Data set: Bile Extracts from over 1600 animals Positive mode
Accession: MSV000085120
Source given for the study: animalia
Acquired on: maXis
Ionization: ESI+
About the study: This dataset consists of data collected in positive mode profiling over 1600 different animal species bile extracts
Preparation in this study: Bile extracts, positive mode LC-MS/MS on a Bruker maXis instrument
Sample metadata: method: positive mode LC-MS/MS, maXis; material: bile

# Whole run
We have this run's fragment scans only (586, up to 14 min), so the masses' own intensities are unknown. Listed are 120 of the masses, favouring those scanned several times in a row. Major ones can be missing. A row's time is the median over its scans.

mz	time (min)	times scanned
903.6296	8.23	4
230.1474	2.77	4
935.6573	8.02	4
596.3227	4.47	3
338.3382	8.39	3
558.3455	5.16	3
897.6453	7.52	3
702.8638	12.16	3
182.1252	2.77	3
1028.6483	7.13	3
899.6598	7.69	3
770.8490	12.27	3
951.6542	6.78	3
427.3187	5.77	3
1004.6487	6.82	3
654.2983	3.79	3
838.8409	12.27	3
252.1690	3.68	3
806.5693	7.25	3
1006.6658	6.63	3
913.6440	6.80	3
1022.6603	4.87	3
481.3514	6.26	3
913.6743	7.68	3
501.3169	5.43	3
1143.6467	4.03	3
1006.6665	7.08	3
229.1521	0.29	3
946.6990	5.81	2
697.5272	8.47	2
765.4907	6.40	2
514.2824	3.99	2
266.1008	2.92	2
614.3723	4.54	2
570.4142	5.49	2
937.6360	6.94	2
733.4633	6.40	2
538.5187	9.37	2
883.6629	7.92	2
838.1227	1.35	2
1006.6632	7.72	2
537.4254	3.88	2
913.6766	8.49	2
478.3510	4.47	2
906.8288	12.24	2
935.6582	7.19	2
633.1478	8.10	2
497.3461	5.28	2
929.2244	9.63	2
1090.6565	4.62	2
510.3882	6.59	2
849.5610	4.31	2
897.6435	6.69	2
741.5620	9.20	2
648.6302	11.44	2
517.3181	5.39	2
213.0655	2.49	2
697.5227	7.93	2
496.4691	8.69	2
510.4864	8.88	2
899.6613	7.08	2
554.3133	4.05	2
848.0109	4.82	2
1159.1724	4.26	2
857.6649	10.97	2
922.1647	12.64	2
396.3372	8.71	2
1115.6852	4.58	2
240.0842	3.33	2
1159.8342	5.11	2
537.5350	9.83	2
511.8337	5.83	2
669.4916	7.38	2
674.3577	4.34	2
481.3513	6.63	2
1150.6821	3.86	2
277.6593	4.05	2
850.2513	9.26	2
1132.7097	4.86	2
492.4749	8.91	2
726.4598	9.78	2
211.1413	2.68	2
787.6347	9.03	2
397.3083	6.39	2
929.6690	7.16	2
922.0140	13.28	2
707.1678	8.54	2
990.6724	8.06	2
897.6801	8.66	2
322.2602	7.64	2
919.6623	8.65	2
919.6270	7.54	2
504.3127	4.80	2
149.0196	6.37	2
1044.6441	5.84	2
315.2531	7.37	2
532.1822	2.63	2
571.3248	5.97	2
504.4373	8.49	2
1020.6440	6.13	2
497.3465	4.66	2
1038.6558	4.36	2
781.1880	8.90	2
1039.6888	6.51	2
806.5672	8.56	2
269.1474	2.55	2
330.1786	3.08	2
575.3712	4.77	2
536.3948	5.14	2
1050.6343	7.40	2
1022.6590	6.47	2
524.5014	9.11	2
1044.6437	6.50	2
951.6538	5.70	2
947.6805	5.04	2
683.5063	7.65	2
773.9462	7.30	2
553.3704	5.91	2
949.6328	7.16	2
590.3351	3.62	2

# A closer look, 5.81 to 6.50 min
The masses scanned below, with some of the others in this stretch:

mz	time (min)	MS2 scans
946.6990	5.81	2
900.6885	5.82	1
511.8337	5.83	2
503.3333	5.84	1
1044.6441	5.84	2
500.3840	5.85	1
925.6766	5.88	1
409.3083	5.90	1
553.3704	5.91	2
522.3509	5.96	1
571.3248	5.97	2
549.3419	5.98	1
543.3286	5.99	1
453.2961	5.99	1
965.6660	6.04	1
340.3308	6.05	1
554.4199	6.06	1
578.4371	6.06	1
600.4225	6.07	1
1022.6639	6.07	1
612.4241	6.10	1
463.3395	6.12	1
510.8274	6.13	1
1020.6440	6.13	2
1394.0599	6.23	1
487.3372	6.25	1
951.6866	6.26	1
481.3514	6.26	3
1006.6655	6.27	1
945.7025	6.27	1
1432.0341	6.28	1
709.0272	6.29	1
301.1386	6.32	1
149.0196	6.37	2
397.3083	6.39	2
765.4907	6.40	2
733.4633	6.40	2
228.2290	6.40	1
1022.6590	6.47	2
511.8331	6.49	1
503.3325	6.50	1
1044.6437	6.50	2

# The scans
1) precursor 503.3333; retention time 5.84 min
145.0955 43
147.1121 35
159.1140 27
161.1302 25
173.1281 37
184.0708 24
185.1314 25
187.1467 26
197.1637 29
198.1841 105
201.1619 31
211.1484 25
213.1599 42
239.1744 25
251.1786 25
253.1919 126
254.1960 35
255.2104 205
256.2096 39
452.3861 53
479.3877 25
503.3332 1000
Small ions: 145.0955 C6H13N2O2+. Ranked ion formulas (unconfirmed): C25H47N2O8+, score 0.09. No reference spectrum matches.

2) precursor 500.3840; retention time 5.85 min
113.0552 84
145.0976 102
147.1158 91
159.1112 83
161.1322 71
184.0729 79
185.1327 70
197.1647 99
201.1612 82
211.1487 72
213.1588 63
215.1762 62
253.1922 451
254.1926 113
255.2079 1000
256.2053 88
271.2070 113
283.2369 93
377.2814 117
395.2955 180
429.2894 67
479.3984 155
Small ions: 161.1322 C12H17+. Ranked ion formulas (unconfirmed): C30H50N3O3+, score 0.12. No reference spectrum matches.

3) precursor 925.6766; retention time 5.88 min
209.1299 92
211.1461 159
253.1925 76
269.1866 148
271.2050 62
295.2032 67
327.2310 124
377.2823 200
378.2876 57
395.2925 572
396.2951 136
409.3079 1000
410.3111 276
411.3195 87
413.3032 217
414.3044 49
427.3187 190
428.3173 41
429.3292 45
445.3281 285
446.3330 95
Ion formula probably C56H93O10+.
Peak formulas, by exact mass:
211.1461 C16H19+
271.2050 C19H27O+
295.2032 C21H27O+
327.2310 C22H31O2+
377.2823 C27H37O+
395.2925 C27H39O2+
409.3079 C28H41O2+
413.3032 C27H41O3+
427.3187 C28H43O3+
445.3281 C28H45O4+

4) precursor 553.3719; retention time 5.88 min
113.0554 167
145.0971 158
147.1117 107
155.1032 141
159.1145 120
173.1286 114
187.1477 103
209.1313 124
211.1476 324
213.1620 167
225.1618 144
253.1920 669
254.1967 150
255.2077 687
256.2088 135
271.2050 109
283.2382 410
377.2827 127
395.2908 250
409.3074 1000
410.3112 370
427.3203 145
Composition C31H53O8+; not identified further. This scan alone may not settle the call. Some main peaks are unassigned, so the spectrum may be mixed.

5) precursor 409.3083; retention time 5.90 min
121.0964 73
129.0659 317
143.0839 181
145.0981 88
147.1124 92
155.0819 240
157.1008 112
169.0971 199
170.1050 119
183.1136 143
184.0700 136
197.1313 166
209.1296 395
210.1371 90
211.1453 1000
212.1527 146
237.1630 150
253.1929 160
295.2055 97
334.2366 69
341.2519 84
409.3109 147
Ion formula probably C28H41O2+. Another ion of the same compound would help confirm this. Some main peaks are unassigned, so the spectrum may be mixed.

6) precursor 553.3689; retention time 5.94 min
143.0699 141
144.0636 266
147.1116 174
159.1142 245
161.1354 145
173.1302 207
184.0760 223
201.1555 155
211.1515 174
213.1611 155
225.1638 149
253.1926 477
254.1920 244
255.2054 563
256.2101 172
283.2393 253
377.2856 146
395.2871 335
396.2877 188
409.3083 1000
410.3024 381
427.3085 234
Ion formula probably C31H53O8+. This scan alone may not settle the call. Some main peaks are unassigned, so the spectrum may be mixed.

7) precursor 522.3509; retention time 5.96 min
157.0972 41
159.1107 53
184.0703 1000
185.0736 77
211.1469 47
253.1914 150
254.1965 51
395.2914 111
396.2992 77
Ion formula probably C26H53NO7P+.

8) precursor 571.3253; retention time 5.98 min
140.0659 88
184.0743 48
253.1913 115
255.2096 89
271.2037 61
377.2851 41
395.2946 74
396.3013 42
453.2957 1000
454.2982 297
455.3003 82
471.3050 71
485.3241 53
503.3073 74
Ion formula probably C28H52NaO8S+. Another ion of the same compound would help confirm this.
Peak formulas, by exact mass:
395.2946 C22H44NaO2S+
503.3073 C26H47O7S+ (C2H5NaO lost)

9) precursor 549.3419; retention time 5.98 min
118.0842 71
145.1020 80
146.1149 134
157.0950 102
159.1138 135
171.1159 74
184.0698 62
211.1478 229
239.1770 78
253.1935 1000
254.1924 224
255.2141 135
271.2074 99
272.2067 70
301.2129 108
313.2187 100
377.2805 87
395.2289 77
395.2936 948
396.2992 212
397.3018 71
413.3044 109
Ion formula probably C31H49O8+.
Peak formulas, by exact mass:
145.1020 C11H13+
171.1159 C13H15+
211.1478 C16H19+
239.1770 C18H23+
271.2074 C19H27O+
301.2129 C20H29O2+
313.2187 C21H29O2+
395.2936 C27H39O2+
413.3044 C27H41O3+

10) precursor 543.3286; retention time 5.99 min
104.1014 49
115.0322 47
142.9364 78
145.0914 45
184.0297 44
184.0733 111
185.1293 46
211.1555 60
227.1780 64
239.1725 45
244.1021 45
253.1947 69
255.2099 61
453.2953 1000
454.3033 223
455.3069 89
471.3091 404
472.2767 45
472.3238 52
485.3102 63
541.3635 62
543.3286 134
Tentatively the lipid LPC 20:5 (C28H48NO7P, [M+H]+). The selected precursor is its M+1 isotope peak.

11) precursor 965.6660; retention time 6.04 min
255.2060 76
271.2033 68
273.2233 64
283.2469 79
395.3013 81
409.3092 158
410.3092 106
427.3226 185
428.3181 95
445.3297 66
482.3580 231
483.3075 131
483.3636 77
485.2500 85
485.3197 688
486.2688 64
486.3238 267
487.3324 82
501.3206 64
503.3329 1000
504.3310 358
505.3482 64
Ion formula probably C56H94NaO11+. Another ion of the same compound would help confirm this.
Peak formulas, by exact mass:
273.2233 C19H29O+
395.3013 C20H43O7+
427.3226 C28H43O3+

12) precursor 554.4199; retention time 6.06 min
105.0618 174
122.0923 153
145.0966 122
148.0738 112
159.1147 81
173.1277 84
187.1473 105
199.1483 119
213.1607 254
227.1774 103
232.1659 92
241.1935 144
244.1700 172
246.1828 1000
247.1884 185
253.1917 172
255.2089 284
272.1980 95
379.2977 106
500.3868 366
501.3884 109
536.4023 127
Ion formula probably C35H56NO4+.
Peak formulas, by exact mass:
187.1473 C14H19+
199.1483 C15H19+
227.1774 C17H23+
241.1935 C18H25+
244.1700 C16H22NO+
255.2089 C19H27+
379.2977 C27H39O+
500.3868 C35H50NO+ (3 H2O lost)

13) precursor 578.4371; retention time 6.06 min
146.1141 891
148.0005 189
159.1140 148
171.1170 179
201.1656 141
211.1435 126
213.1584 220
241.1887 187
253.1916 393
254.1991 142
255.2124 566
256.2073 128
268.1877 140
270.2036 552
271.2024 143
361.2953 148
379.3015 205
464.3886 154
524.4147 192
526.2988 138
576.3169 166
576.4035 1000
Small ions: 171.1170 C13H15+. No formula scored well. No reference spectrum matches.

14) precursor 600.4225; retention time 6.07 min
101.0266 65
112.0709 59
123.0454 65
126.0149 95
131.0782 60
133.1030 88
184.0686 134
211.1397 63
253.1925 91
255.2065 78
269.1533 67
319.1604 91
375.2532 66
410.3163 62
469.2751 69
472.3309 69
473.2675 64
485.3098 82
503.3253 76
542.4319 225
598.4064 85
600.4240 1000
Formula only (level 4): ion C36H58NO6+; adduct uncertain.
Peak formulas, by exact mass:
269.1533 C18H21O2+
375.2532 C23H35O4+
600.4240 C36H58NO6+ precursor

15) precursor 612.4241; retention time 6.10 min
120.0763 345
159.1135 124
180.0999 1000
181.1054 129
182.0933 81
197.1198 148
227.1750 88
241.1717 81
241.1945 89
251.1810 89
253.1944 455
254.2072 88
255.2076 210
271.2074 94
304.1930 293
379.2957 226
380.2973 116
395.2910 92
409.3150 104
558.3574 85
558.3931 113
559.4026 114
Mass differences fit 3 H2O to 558.3931. No formula scored well. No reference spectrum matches.

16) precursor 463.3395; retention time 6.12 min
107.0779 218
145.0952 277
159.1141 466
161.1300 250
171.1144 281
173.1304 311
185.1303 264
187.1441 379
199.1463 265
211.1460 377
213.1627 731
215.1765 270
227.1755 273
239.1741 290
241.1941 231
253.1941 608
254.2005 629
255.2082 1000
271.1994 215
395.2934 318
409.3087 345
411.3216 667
Ion formula probably C28H47O5+. Another ion of the same compound would help confirm this. Some main peaks are unassigned, so the spectrum may be mixed.

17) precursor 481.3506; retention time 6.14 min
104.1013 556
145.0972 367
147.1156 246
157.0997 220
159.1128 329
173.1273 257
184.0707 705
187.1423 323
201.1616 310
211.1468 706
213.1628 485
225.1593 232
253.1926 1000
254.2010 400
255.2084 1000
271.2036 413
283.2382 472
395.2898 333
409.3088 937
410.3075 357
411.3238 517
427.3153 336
No formula scored well. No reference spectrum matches.

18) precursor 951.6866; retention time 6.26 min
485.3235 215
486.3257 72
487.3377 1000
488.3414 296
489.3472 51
Ion formula probably C56H96NaO10+. Another ion of the same compound would help confirm this.

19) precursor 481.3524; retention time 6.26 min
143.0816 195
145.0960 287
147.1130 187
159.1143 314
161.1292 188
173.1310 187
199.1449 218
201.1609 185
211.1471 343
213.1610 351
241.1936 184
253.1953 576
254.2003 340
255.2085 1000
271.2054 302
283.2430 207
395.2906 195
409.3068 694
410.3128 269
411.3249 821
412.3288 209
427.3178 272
[M+H]+ of C28H48O6; a weak lead is COC(=O)C(C)CCC(O)C(C)C1CCC2C3C(O)CC4CC(O)CCC4(C)C3CC(O)C12C or something close to it.

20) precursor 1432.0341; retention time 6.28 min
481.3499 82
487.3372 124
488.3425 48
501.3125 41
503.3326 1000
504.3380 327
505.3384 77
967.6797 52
Likely the lipid PE 34:2 (C39H74NO8P, [2M+H]+). Another ion of the same compound would help confirm this.

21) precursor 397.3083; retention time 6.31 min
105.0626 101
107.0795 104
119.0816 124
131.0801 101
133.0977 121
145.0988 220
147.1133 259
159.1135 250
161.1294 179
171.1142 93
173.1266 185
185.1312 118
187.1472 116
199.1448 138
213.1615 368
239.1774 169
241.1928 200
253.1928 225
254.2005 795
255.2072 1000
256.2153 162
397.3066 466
Composition C27H41O2+; not identified further. This scan alone may not settle the call. Some main peaks are unassigned, so the spectrum may be mixed.

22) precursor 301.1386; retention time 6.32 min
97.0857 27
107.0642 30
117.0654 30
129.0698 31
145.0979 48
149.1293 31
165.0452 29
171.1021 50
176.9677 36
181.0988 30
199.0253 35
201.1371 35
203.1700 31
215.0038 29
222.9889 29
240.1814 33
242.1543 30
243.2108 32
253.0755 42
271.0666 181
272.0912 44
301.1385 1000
Ion formula probably C16H22NaO4+. This scan alone may not settle the call.

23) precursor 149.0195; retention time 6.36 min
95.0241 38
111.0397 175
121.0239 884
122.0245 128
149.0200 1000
Mass differences fit CO to 121.0239. Ranked ion formulas (unconfirmed): C3H5N2O5+, score 0.09. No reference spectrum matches.

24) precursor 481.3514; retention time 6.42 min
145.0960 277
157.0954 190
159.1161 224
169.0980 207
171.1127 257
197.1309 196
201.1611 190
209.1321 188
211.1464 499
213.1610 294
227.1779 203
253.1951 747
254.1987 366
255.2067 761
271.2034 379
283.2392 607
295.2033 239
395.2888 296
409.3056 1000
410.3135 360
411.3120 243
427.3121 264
Small ions: 145.0960 C6H13N2O2+. No formula scored well. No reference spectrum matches.

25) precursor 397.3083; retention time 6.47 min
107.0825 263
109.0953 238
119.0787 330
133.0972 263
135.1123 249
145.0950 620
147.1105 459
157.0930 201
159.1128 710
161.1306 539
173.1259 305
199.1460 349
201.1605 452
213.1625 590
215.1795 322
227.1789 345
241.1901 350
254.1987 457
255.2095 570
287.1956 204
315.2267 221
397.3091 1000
Ion formula probably C27H41O2+. This scan alone may not settle the call. Some main peaks are unassigned, so the spectrum may be mixed.

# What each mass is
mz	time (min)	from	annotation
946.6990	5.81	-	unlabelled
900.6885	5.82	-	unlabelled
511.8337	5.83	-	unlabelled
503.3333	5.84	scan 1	unlabelled
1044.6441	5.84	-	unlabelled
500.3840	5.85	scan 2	unlabelled
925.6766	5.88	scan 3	tentatively C56H93O10+
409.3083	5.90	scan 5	tentatively C28H41O2+ (the spectrum may be mixed)
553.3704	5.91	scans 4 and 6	probably C31H53O8+ (the spectrum may be mixed)
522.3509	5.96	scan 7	tentatively C26H53NO7P+
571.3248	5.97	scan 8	tentatively C28H52NaO8S+
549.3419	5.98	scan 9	tentatively C31H49O8+
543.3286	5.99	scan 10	perhaps an isotope peak of C28H49NO7P+
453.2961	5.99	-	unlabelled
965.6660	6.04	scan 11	tentatively C56H94NaO11+
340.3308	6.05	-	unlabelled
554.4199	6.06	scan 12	tentatively C35H56NO4+
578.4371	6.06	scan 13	unlabelled
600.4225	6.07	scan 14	C36H58NO6+
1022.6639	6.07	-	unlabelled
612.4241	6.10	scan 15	unlabelled
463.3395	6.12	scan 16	tentatively C28H47O5+ (the spectrum may be mixed)
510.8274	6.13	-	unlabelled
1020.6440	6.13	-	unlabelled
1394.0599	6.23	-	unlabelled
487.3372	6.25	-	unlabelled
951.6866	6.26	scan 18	tentatively C56H96NaO10+
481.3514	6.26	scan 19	tentatively COC(=O)C(C)CCC(O)C(C)C1CCC2C3C(O)CC4CC(O)CCC4(C)C3CC(O)C12C or an isomer, C28H48O6 [M+H]+
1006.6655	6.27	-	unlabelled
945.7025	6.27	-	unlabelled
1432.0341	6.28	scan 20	likely PE 34:2, C39H74NO8P [2M+H]+
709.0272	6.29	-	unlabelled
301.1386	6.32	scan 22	tentatively C16H22NaO4+
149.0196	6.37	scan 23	unlabelled
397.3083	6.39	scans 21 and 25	probably C27H41O2+ (the spectrum may be mixed)
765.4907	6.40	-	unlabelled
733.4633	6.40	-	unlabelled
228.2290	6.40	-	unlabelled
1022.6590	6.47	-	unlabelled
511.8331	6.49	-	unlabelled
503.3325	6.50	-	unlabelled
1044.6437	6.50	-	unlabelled